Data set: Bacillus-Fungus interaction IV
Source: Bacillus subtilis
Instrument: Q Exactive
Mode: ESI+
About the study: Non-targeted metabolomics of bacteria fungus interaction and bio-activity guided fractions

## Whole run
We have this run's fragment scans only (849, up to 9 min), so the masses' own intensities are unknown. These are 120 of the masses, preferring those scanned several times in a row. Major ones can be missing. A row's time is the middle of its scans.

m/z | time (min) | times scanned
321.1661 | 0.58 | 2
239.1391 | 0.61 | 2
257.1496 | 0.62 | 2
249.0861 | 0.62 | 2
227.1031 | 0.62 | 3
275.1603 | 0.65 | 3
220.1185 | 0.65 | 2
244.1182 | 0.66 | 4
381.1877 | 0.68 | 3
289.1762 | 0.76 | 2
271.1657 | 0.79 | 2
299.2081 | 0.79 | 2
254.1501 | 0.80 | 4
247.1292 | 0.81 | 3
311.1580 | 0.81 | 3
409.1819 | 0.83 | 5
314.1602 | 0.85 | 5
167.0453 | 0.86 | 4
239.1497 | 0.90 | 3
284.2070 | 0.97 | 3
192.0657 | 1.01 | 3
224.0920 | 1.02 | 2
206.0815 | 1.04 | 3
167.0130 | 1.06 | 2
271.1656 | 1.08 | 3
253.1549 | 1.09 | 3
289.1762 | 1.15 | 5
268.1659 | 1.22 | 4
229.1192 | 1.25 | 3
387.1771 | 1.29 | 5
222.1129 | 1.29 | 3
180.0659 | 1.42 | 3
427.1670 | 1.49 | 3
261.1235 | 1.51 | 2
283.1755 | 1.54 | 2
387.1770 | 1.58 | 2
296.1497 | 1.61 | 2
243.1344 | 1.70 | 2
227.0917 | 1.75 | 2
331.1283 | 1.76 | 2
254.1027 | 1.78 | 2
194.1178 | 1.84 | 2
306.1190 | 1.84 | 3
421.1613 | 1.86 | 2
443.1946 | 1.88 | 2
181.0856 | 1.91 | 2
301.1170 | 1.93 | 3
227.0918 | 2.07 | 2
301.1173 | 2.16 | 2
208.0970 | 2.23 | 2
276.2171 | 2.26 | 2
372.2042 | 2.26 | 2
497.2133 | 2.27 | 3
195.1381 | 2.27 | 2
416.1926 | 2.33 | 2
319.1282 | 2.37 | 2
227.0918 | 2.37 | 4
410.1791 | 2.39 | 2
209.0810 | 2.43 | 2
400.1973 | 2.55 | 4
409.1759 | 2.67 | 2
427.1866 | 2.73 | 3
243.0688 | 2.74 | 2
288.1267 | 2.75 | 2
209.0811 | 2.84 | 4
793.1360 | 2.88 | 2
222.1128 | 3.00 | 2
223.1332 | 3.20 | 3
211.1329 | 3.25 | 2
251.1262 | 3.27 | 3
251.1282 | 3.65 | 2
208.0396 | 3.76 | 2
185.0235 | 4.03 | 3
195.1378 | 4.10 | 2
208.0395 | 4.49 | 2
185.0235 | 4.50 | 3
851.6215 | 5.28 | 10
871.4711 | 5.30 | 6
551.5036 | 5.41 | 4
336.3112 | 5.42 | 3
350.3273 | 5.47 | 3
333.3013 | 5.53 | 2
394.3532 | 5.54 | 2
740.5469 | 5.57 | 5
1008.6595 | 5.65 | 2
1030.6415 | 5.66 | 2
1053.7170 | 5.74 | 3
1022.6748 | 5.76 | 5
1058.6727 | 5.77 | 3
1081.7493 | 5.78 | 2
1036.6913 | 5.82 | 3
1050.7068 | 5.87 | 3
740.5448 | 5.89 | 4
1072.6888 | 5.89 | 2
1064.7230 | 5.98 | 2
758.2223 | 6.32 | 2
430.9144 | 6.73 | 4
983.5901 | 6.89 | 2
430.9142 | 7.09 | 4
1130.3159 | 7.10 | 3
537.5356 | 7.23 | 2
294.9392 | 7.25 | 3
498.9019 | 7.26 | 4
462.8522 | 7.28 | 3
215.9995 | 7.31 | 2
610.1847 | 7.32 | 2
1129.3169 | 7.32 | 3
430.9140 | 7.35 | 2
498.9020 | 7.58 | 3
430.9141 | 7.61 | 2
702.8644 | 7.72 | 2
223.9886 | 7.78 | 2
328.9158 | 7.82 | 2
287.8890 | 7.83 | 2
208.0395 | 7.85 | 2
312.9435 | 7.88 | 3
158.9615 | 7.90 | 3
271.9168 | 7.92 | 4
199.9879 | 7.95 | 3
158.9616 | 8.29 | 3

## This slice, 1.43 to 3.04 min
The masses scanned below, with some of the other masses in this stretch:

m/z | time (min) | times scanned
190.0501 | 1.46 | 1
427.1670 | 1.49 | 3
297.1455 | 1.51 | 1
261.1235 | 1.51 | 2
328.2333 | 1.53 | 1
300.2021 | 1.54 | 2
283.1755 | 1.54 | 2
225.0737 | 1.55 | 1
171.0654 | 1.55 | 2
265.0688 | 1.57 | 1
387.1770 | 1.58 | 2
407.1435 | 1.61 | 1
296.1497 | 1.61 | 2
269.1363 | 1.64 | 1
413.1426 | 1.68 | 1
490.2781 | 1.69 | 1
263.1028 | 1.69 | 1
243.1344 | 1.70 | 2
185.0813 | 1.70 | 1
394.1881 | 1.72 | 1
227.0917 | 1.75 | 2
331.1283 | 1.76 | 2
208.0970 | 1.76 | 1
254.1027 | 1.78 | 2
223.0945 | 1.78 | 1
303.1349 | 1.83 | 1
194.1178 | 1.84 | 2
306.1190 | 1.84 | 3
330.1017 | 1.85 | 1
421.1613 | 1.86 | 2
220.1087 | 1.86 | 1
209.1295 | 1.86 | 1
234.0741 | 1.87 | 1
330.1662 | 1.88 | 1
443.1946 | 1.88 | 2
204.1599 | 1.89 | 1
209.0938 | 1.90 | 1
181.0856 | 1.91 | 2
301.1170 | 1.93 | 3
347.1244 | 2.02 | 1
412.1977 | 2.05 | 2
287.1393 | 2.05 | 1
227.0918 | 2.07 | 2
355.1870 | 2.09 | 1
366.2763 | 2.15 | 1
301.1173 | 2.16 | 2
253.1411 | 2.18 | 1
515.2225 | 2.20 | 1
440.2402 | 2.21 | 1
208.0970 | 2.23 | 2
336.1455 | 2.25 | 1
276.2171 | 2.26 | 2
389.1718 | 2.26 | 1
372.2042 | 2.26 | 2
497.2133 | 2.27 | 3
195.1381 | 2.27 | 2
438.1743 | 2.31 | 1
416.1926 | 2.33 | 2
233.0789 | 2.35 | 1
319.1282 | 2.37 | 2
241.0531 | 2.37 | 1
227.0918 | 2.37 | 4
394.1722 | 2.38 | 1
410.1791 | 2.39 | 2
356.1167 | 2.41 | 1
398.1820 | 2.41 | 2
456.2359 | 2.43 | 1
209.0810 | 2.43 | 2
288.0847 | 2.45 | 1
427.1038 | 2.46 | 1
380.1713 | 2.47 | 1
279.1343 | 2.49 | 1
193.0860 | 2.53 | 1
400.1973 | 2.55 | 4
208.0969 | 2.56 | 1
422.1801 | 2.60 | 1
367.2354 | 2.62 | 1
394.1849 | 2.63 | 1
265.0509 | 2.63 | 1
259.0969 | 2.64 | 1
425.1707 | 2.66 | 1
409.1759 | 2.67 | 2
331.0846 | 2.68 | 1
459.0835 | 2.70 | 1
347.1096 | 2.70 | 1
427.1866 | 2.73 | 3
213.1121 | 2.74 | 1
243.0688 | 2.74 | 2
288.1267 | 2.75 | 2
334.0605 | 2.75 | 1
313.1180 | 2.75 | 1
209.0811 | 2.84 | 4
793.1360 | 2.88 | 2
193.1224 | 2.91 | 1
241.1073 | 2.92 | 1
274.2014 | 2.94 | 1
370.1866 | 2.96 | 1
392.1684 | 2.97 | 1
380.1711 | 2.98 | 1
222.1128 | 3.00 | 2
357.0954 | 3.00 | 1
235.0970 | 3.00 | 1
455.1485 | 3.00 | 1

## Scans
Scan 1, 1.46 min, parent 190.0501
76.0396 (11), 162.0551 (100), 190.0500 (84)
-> [M+H]+ of C10H7NO3; best candidate, uncertain: Kynurenic acid, O=C(O)c1cc(=O)c2ccccc2[nH]1. Estimated probability 0.53.
Chance of each structure for C10H7NO3 [M+H]+:
  Kynurenic acid, O=C(O)c1cc(=O)c2ccccc2[nH]1 (0.53)
  (8-hydroxyquinolin-2-yl) formate, O=COc1ccc2cccc(O)c2n1 (0.05)
  other (0.42)
Assigned peaks:
  162.0551 = C9H8NO2+ (CO lost)
  190.0500 = C10H8NO3+ precursor

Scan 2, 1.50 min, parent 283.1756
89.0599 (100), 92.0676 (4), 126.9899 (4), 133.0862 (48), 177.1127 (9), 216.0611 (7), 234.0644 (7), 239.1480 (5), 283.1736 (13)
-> Likely Hexaethylene glycol, OCCOCCOCCOCCOCCOCCO (C12H26O7, [M+H]+). Estimated probability 0.82. Class: Organooxygen compounds.
Chance of each structure for C12H26O7 [M+H]+:
  Hexaethylene glycol, OCCOCCOCCOCCOCCOCCO (0.82)
  other (0.18)
Assigned peaks:
  89.0599 = C4H9O2+ (*CCOCCO)
  133.0862 = C6H13O3+ (*CCOCCOCCO)
  177.1127 = C8H17O4+ (*CCOCCOCCOCCO)
  283.1736 = C12H27O7+ precursor

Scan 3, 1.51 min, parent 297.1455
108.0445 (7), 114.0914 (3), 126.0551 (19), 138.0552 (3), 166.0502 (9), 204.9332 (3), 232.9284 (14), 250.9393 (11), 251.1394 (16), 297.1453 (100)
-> Precursor loses CH2O2 to 251.1394. Low-mass fragments fit 138.0552 C7H8NO2+, 126.0551 C6H8NO2+, 114.0914 C6H12NO+, 108.0445 C6H6NO+. Formula: undetermined. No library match.

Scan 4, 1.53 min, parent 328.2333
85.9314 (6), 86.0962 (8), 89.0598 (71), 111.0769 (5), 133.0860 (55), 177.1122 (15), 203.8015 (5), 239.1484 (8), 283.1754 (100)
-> [M+NH4]+ of C14H30O7; best candidate, uncertain: CCOCCOCCOCCOCCOCCOCCO. Estimated probability 0.62. Class: Organooxygen compounds.
Chance of each structure for C14H30O7 [M+NH4]+:
  CCOCCOCCOCCOCCOCCOCCO (0.62)
  other (0.38)
Assigned peaks:
  89.0598 = C4H9O2+
  133.0860 = C6H13O3+
  177.1122 = C8H17O4+
  239.1484 = C10H23O6+ (C4H11NO lost)
  283.1754 = C12H27O7+ (C2H7N lost)

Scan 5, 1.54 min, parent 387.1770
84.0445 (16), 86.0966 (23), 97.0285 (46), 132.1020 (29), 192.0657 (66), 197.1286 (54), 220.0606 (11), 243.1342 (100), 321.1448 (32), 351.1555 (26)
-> Ion formula probably C17H27N2O8+. Estimated probability 0.64.
Assigned peaks:
  84.0445 = C4H6NO+
  86.0966 = C5H12N+
  97.0285 = C5H5O2+
  132.1020 = C6H14NO2+
  192.0657 = C10H10NO3+ (C7H17NO5 lost)
  197.1286 = C10H17N2O2+ (C7H10O6 lost)
  243.1342 = C11H19N2O4+ (C6H8O4 lost)
  321.1448 = C16H21N2O5+
  351.1555 = C17H23N2O6+ (2 H2O lost)

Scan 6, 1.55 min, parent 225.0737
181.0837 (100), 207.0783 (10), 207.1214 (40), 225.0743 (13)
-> Likely formula C9H14O5 ([M+Na]+, ion C9H14NaO5+). Estimated probability 0.88.
Chance of each structure for C9H14O5 [M+Na]+:
  3-oxononanedioic acid, O=C(O)CCCCCC(=O)CC(=O)O (in silico) (0.06)
  C=C1OC(=O)OC1(C)CC(OC)OC (0.05)
  other (0.89)
Assigned peaks:
  181.0837 = C8H14NaO3+ (CO2 lost)
  225.0743 = C9H14NaO5+ precursor

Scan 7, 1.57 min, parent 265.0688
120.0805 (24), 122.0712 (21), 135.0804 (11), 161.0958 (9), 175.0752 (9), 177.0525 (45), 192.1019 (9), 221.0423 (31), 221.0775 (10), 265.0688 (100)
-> Low-mass fragments fit 135.0804 C9H11O+, 122.0712 C6H8N3+. Formula: undetermined. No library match.

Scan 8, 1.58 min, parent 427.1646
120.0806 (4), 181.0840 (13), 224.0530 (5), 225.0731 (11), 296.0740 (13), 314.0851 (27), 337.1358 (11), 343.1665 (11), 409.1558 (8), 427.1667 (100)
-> Low-mass fragments fit 120.0806 C8H10N+. Formula: undetermined. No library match.

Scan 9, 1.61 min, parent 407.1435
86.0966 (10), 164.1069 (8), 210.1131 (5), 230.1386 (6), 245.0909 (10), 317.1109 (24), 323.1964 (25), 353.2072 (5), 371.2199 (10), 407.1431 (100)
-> Precursor loses C6H10O5 to 245.0909. Low-mass fragments fit 86.0966 C5H12N+. Formula: undetermined. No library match.

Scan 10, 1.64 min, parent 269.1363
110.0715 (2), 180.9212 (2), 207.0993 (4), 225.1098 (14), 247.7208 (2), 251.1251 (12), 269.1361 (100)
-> Ion formula probably C12H22NaO5+. Estimated probability 0.67.
Assigned peaks:
  207.0993 = C10H16NaO3+ (C2H6O2 lost)
  225.1098 = C10H18NaO4+ (C2H4O lost)
  251.1251 = C12H20NaO4+ (H2O lost)
  269.1361 = C12H22NaO5+ precursor

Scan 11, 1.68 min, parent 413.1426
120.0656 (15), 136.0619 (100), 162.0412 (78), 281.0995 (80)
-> Likely N6-Threonylcarbamoyladenosine, CC(O)C(NC(=O)Nc1ncnc2c1ncn2C1OC(CO)C(O)C1O)C(=O)O (C15H20N6O8, [M+H]+). Estimated probability 0.76. Class: Purine nucleosides.
Chance of each structure for C15H20N6O8 [M+H]+:
  N6-Threonylcarbamoyladenosine, CC(O)C(NC(=O)Nc1ncnc2c1ncn2C1OC(CO)C(O)C1O)C(=O)O (0.76)
  other (0.24)
Assigned peaks:
  120.0656 = C4H10NO3+ (*NC(C(=O)O)C(C)O)
  136.0619 = C5H6N5+ protonated adenine
  162.0412 = C6H4N5O+
  281.0995 = C10H13N6O4+ (*n1cnc2c(NC(=O)NC(C(=O)O)C(C)O)ncnc21)

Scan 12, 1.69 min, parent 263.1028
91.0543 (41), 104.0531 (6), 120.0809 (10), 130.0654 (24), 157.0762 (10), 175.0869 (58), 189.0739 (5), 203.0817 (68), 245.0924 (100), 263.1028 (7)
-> [M+H]+ of C13H14N2O4; a weak lead is O=C(O)CC1NC(=O)C(Cc2ccccc2)NC1=O or something close to it. Estimated probability 0.65. Class: Carboxylic acids and derivatives.
Assigned peaks:
  91.0543 = C7H7+ (C6H8N2O4 lost)
  120.0809 = C8H10N+ (C5H5NO4 lost)
  130.0654 = C9H8N+ (C4H7NO4 lost)
  157.0762 = C10H9N2+ (C3H6O4 lost)
  175.0869 = C10H11N2O+ (C3H4O3 lost)
  203.0817 = C11H11N2O2+ (C2H4O2 lost)
  245.0924 = C13H13N2O3+ (H2O lost)
  263.1028 = C13H15N2O4+ precursor

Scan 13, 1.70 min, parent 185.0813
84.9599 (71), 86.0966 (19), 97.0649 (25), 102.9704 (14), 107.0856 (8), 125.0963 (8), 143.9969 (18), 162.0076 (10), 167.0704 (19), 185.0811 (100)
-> Precursor loses H2O to 167.0704. Low-mass fragments fit 125.0963 C8H13O+, 107.0856 C8H11+, 97.0649 C6H9O+. Formula: undetermined. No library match.

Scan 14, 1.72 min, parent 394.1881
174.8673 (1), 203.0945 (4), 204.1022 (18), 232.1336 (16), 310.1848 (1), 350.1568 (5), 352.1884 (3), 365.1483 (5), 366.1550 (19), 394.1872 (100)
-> Candidate ion formulas, none certain: C20H28NO7+ 0.10. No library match.

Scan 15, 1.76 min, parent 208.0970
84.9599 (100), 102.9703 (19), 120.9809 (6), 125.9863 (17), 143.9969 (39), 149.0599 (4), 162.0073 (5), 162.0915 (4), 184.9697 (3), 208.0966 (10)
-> Ion formula probably C11H14NO3+. May be an in-source fragment. Some main peaks are unassigned, so the spectrum may be mixed.

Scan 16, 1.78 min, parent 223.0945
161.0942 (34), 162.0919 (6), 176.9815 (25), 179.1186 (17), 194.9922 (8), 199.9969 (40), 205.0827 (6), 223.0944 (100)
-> Likely formula C10H16O4 ([M+Na]+, ion C10H16NaO4+).

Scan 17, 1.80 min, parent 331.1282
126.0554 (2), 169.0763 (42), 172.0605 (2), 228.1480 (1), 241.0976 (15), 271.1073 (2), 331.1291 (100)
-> Precursor loses C6H10O5 to 169.0763. Candidate ion formulas, none certain: C17H19N2O5+ 0.52. The first would be C17H18N2O5 as [M+H]+. Assuming C17H19N2O5+: assigned product ions: 241.0976 C14H13N2O2+, 172.0605 C7H10NO4+, 169.0763 C11H9N2+, 126.0554 C6H8NO2+. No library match.

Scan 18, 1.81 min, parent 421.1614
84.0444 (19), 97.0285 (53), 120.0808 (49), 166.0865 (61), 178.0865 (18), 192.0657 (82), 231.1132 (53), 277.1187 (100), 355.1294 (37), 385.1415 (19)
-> Ion formula probably C20H25N2O8+. Estimated probability 0.54.
Assigned peaks:
  84.0444 = C4H6NO+
  97.0285 = C5H5O2+
  120.0808 = C8H10N+
  166.0865 = C9H12NO2+
  178.0865 = C10H12NO2+
  192.0657 = C10H10NO3+
  231.1132 = C13H15N2O2+ (C7H10O6 lost)
  277.1187 = C14H17N2O4+ (C6H8O4 lost)
  355.1294 = C19H19N2O5+
  385.1415 = C20H21N2O6+ (2 H2O lost)

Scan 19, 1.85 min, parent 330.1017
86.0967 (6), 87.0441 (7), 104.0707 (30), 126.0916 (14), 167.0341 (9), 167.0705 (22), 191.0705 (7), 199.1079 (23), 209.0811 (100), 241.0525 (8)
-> Likely formula C14H19NO6S ([M+H]+, ion C14H20NO6S+). Estimated probability 0.76.
Assigned peaks:
  86.0967 = C5H12N+
  87.0441 = C4H7O2+
  104.0707 = C4H10NO2+
  126.0916 = C7H12NO+
  167.0341 = C8H7O4+ (C6H13NO2S lost)
  167.0705 = C9H11O3+ (C5H9NO3S lost)
  191.0705 = C11H11O3+ (C3H9NO3S lost)
  209.0811 = C11H13O4+ (C3H7NO2S lost)
  241.0525 = C11H13O4S+ (C3H7NO2 lost)

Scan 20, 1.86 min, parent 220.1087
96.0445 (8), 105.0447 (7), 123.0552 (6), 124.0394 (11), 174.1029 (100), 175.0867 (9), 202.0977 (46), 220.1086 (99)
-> Likely N-(2-oxopiperidin-3-yl)pyridine-2-carboxamide, O=C(NC1CCCNC1=O)c1ccccn1 (C11H13N3O2, [M+H]+). Estimated probability 0.75.
Chance of each structure for C11H13N3O2 [M+H]+:
  N-(2-oxopiperidin-3-yl)pyridine-2-carboxamide, O=C(NC1CCCNC1=O)c1ccccn1 (0.75)
  other (0.25)
Assigned peaks:
  96.0445 = C5H6NO+ (C6H8N2O lost)
  105.0447 = C6H5N2+ (C5H9NO2 lost)
  123.0552 = C6H7N2O+ (*NC(=O)c1ccccn1)
  124.0394 = C6H6NO2+ (C5H8N2 lost)
  174.1029 = C10H12N3+ (CH2O2 lost)
  175.0867 = C10H11N2O+ (CH3NO lost)
  202.0977 = C11H12N3O+ (H2O lost)
  220.1086 = C11H14N3O2+ precursor

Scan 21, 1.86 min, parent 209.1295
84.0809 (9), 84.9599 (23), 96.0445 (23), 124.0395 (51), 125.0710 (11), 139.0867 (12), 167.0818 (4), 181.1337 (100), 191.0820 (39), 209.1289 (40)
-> Precursor loses CO to 181.1337. Low-mass fragments fit 139.0867 C7H11N2O+, 125.0710 C6H9N2O+, 124.0395 C6H6NO2+, 96.0445 C5H6NO+, 84.0809 C5H10N+. Formula: undetermined. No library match.

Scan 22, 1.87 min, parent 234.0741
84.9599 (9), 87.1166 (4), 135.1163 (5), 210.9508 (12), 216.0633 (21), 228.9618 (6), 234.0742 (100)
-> Precursor loses H2O to 216.0633. Formula: undetermined. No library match.

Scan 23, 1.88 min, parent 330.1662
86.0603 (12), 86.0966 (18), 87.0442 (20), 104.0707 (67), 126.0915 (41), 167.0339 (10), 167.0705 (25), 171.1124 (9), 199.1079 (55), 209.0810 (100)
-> Low-mass fragments fit 126.0915 C7H12NO+, 104.0707 C4H10NO2+, 87.0442 C4H7O2+, 86.0966 C5H12N+, 86.0603 C4H8NO+. Formula: undetermined. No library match.

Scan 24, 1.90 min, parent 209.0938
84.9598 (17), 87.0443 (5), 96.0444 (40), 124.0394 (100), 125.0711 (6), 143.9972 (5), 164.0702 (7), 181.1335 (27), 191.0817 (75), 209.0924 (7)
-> Likely formula C10H12N2O3 ([M+H]+, ion C10H13N2O3+). Estimated probability 0.74.
Assigned peaks:
  87.0443 = C4H7O2+ (C6H6N2O lost)
  96.0444 = C5H6NO+ (C5H7NO2 lost)
  124.0394 = C6H6NO2+ (C4H7NO lost)
  125.0711 = C6H9N2O+ (C4H4O2 lost)
  164.0702 = C9H10NO2+ (CH3NO lost)
  191.0817 = C10H11N2O2+ (H2O lost)
  209.0924 = C10H13N2O3+ precursor

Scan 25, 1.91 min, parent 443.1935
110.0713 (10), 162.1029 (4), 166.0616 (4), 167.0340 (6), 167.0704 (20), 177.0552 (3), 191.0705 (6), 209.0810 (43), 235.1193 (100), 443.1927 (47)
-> Candidate ion formulas, none certain: C22H27N4O6+ 0.57. The first would be C22H26N4O6 as [M+H]+. Assuming C22H27N4O6+: fragment formulas: 235.1193 C11H15N4O2+, 209.0810 C11H13O4+, 191.0705 C11H11O3+, 167.0704 C9H11O3+, 167.0340 C8H7O4+, 110.0713 C5H8N3+. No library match.

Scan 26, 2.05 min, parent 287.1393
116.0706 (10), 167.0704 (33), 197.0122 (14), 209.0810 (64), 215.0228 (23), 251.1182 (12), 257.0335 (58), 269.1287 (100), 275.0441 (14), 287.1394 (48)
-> Likely formula C16H18N2O3 ([M+H]+, ion C16H19N2O3+).

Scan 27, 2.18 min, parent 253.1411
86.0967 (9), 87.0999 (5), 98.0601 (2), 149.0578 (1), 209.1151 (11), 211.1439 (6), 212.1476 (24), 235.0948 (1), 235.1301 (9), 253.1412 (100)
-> Precursor loses H2O to 235.1301. Low-mass fragments fit 86.0967 C5H12N+. Formula: undetermined. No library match.

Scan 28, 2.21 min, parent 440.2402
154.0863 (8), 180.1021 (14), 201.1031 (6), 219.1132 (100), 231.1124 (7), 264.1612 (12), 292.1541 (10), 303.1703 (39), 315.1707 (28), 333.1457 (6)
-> Ion formula probably C21H34N3O7+. Another ion of the same compound would help confirm this. Estimated probability 0.63.
Assigned peaks:
  154.0863 = C8H12NO2+
  180.1021 = C10H14NO2+
  201.1031 = C12H13N2O+
  219.1132 = C12H15N2O2+
  231.1124 = C13H15N2O2+
  292.1541 = C16H22NO4+ (C5H12N2O3 lost)
  303.1703 = C17H23N2O3+ (C4H11NO4 lost)
  315.1707 = C18H23N2O3+

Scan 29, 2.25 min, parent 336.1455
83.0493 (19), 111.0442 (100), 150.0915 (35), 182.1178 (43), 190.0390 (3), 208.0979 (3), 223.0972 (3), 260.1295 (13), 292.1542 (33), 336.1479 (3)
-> Candidate ion formulas, none certain: C17H22NO6+ 0.55. Assuming C17H22NO6+: peaks explained: 292.1542 C16H22NO4+, 260.1295 C15H18NO3+, 182.1178 C10H16NO2+, 150.0915 C9H12NO+, 111.0442 C6H7O2+, 83.0493 C5H7O+. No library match.

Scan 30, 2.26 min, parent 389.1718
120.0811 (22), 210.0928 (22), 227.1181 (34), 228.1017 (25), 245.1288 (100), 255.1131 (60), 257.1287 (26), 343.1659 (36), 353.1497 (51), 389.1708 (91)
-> Precursor loses 2 H2O to 353.1497, CH2O2 to 343.1659, C5H8O4 to 257.1287, C6H10O5 to 227.1181. Candidate ion formulas, none certain: C20H25N2O6+ 0.78. The first would be C20H24N2O6 as [M+H]+. Assuming C20H25N2O6+: peaks explained: 353.1497 C20H21N2O4+, 343.1659 C19H23N2O4+, 257.1287 C15H17N2O2+, 255.1131 C15H15N2O2+, 245.1288 C14H17N2O2+, 228.1017 C14H14NO2+, 227.1181 C14H15N2O+, 120.0811 C8H10N+. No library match.

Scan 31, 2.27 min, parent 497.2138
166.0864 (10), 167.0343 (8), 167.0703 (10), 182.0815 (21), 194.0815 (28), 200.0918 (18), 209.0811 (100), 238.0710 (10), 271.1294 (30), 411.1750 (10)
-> Candidate ion formulas, none certain: C23H33N2O10+ 0.51. Assuming C23H33N2O10+: assigned ions: 271.1294 C12H19N2O5+, 238.0710 C11H12NO5+, 209.0811 C11H13O4+, 200.0918 C9H14NO4+, 194.0815 C10H12NO3+, 182.0815 C9H12NO3+, 167.0703 C9H11O3+, 167.0343 C8H7O4+, 166.0864 C9H12NO2+. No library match.

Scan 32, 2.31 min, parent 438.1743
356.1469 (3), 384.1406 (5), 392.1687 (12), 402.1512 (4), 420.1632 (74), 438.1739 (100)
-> Likely formula C19H29NO9 ([M+Na]+, ion C19H29NNaO9+). Estimated probability 0.73.
Assigned peaks:
  392.1687 = C18H27NNaO7+ (CH2O2 lost)
  420.1632 = C19H27NNaO8+ (H2O lost)
  438.1739 = C19H29NNaO9+ precursor

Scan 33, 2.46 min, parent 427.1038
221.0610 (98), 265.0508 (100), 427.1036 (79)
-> Precursor loses C6H10O5 to 265.0508. Candidate ion formulas, none certain: C22H19O9+ 0.39. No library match.

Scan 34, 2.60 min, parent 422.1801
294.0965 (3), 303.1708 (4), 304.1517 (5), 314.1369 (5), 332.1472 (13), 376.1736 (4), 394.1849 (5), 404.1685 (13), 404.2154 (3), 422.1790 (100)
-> Likely formula C19H29NO8 ([M+Na]+, ion C19H29NNaO8+). Another ion of the same compound would help confirm this. Estimated probability 0.83.
Assigned peaks:
  294.0965 = C12H17NNaO6+ (C7H12O2 lost)
  304.1517 = C15H23NNaO4+ (C4H6O4 lost)
  314.1369 = C16H21NNaO4+ (C3H8O4 lost)
  332.1472 = C16H23NNaO5+ (C3H6O3 lost)
  376.1736 = C18H27NNaO6+ (CH2O2 lost)
  394.1849 = C18H29NNaO7+ (CO lost)
  404.1685 = C19H27NNaO7+ (H2O lost)
  422.1790 = C19H29NNaO8+ precursor

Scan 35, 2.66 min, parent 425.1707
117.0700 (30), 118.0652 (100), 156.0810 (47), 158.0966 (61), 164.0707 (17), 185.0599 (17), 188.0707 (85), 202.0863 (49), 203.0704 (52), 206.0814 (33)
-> Likely formula C23H24N2O6 ([M+H]+, ion C23H25N2O6+). Estimated probability 0.75. Class: Carboxylic acids and derivatives.
Assigned peaks:
  117.0700 = C9H9+
  118.0652 = C8H8N+
  156.0810 = C11H10N+
  158.0966 = C11H12N+
  164.0707 = C9H10NO2+
  185.0599 = C12H9O2+
  188.0707 = C11H10NO2+
  202.0863 = C12H12NO2+
  203.0704 = C12H11O3+
  206.0814 = C11H12NO3+

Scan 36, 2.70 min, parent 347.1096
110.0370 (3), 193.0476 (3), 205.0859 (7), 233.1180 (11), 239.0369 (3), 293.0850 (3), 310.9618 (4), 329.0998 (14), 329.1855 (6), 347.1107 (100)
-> Ion formula probably C16H20NaO7+. Another ion of the same compound would help confirm this. Estimated probability 0.77.
Assigned peaks:
  110.0370 = C6H6O2+•
  193.0476 = C8H10NaO4+ (C8H10O3 lost)
  205.0859 = C12H13O3+ (C4H7NaO4 lost)
  233.1180 = C14H17O3+ (C2H3NaO4 lost)
  329.0998 = C16H18NaO6+ (H2O lost)
  347.1107 = C16H20NaO7+ precursor

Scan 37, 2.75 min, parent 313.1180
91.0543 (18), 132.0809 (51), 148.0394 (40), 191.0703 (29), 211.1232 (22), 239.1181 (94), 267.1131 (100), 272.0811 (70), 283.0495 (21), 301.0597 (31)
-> Likely calcium adduct ion: CaC11H21N4O4+. Estimated probability 0.53.

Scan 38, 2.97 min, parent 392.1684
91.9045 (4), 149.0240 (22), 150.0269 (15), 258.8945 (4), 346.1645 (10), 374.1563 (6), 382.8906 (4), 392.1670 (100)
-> The ion is C18H27NNaO7+. Another ion of the same compound would help confirm this.

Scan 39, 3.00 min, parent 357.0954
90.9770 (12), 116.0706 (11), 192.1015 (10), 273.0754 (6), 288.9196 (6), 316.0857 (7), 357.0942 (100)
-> The ion is C17H18NaO7+. Another ion of the same compound would help confirm this.

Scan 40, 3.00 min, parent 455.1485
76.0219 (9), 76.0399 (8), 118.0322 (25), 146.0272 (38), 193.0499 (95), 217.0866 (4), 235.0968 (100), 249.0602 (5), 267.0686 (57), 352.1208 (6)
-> Candidate ion formulas, none certain: C20H27N2O8S+ 0.74. The first would be C20H26N2O8S as [M+H]+. Assuming C20H27N2O8S+: assigned product ions: 352.1208 C17H22NO5S+, 267.0686 C13H15O4S+, 249.0602 C9H13O8+, 235.0968 C13H15O4+, 217.0866 C13H13O3+, 193.0499 C10H9O4+, 146.0272 C5H8NO2S+, 118.0322 C4H8NOS+, 76.0399 C2H6NO2+, 76.0219 C2H6NS+. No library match.

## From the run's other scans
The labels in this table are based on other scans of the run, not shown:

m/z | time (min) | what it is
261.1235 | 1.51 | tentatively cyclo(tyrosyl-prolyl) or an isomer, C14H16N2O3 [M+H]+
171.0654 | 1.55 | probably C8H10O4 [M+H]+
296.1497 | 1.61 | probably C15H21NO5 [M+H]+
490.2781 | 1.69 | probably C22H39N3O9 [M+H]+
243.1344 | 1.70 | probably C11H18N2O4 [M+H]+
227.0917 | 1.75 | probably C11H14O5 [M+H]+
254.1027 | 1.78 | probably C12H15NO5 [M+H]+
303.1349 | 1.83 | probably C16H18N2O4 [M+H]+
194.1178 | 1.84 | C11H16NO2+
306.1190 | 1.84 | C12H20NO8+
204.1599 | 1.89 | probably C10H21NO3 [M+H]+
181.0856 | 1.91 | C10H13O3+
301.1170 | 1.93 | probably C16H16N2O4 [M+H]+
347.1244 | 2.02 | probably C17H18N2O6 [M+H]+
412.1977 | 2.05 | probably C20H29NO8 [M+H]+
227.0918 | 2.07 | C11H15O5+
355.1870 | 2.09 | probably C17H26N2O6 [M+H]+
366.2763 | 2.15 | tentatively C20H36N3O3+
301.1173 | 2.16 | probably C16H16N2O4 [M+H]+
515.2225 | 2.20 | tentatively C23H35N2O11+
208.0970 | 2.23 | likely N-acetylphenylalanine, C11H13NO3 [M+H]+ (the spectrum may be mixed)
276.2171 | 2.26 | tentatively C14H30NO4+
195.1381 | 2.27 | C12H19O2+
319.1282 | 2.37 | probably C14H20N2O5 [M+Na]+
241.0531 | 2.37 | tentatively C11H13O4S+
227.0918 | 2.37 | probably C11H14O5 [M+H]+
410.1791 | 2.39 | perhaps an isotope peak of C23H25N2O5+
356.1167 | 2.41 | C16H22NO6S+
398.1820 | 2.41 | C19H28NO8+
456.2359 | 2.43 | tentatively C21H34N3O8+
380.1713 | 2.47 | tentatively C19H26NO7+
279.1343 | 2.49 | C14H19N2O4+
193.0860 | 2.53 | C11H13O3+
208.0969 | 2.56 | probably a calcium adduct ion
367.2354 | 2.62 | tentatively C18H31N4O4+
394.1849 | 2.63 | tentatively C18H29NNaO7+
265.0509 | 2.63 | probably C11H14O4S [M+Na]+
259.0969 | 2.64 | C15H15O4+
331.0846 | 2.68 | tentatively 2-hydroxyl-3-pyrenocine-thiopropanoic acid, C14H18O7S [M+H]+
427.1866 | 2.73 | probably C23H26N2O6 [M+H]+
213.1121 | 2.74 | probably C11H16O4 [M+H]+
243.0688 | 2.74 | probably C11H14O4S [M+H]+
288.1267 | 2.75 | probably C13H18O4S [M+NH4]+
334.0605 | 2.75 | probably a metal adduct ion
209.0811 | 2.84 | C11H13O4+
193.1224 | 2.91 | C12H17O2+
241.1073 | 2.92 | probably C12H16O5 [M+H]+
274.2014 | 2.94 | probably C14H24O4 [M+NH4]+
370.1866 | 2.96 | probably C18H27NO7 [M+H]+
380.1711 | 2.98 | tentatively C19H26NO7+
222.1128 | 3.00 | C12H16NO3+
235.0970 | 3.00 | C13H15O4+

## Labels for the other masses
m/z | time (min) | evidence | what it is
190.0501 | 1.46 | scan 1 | tentatively Kynurenic acid, C10H7NO3 [M+H]+
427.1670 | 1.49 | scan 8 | unknown
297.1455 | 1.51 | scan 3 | unknown
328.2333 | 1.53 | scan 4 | tentatively CCOCCOCCOCCOCCOCCOCCO, C14H30O7 [M+NH4]+, usually a lab contaminant
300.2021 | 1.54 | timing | probably [M+NH4]+ of the molecule that gives 283.1755 (likely Hexaethylene glycol), usually a lab contaminant
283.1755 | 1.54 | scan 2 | likely Hexaethylene glycol, C12H26O7 [M+H]+, usually a lab contaminant
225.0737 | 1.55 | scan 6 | probably C9H14O5 [M+Na]+
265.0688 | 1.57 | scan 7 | unknown
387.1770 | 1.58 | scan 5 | tentatively C17H27N2O8+
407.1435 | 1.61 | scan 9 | unknown
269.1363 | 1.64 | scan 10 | tentatively C12H22NaO5+
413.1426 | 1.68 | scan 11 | likely N6-Threonylcarbamoyladenosine, C15H20N6O8 [M+H]+
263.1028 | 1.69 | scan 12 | tentatively O=C(O)CC1NC(=O)C(Cc2ccccc2)NC1=O or an isomer, C13H14N2O4 [M+H]+
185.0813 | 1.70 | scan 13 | unknown
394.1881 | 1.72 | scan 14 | unknown
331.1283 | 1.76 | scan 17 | unknown
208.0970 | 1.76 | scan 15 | tentatively C11H14NO3+ (the spectrum may be mixed)
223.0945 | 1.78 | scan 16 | probably C10H16O4 [M+Na]+
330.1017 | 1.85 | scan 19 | probably C14H19NO6S [M+H]+
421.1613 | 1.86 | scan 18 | tentatively C20H25N2O8+
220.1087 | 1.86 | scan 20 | likely N-(2-oxopiperidin-3-yl)pyridine-2-carboxamide, C11H13N3O2 [M+H]+
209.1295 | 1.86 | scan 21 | unknown
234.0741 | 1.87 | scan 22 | unknown
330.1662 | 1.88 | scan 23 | unknown
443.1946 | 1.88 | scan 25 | unknown
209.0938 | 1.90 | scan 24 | probably C10H12N2O3 [M+H]+
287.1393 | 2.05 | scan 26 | probably C16H18N2O3 [M+H]+
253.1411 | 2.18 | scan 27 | unknown
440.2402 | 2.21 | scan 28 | tentatively C21H34N3O7+
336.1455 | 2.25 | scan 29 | unknown
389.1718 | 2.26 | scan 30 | unknown
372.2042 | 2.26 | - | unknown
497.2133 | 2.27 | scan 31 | unknown
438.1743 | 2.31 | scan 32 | probably C19H29NO9 [M+Na]+
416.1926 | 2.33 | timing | probably [M+H]+ of the molecule that gives 438.1743 (C19H29NO9)
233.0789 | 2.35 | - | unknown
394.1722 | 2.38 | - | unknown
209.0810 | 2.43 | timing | probably [M+H-H2O]+ of the molecule that gives 227.0918 (C11H14O5)
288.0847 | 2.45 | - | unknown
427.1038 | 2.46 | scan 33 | unknown
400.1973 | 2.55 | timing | probably [M+H]+ of the molecule that gives 422.1801 (C19H29NO8)
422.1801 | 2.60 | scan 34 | probably C19H29NO8 [M+Na]+
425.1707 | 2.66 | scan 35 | probably C23H24N2O6 [M+H]+
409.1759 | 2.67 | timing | probably [M+H-H2O]+ of the molecule that gives 427.1866 (C23H26N2O6)
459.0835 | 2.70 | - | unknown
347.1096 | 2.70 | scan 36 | tentatively C16H20NaO7+
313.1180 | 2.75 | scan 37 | probably a calcium adduct ion
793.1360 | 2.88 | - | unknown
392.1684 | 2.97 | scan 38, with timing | probably [M+Na]+ of the molecule that gives 370.1866 (C18H27NO7)
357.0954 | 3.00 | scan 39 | probably C17H18NaO7+
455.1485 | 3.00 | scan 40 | unknown

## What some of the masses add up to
- At 1.54 min, 2 masses probably come from one molecule, likely Hexaethylene glycol (C12H26O7), usually a lab contaminant: 283.1755 [M+H]+ and 300.2021 [M+NH4]+.
- At 2.31 min, 2 masses probably come from one molecule, C19H29NO9: 438.1743 [M+Na]+ and 416.1926 [M+H]+.
- At 2.37 min, 2 masses probably come from one molecule, C11H14O5: 227.0918 [M+H]+ and 209.0810 [M+H-H2O]+.
- At 2.60 min, 2 masses probably come from one molecule, C19H29NO8: 422.1801 [M+Na]+ and 400.1973 [M+H]+.
- At 2.73 min, 2 masses probably come from one molecule, C23H26N2O6: 427.1866 [M+H]+ and 409.1759 [M+H-H2O]+.
- At 2.96 min, 2 masses probably come from one molecule, C18H27NO7: 370.1866 [M+H]+ and 392.1684 [M+Na]+.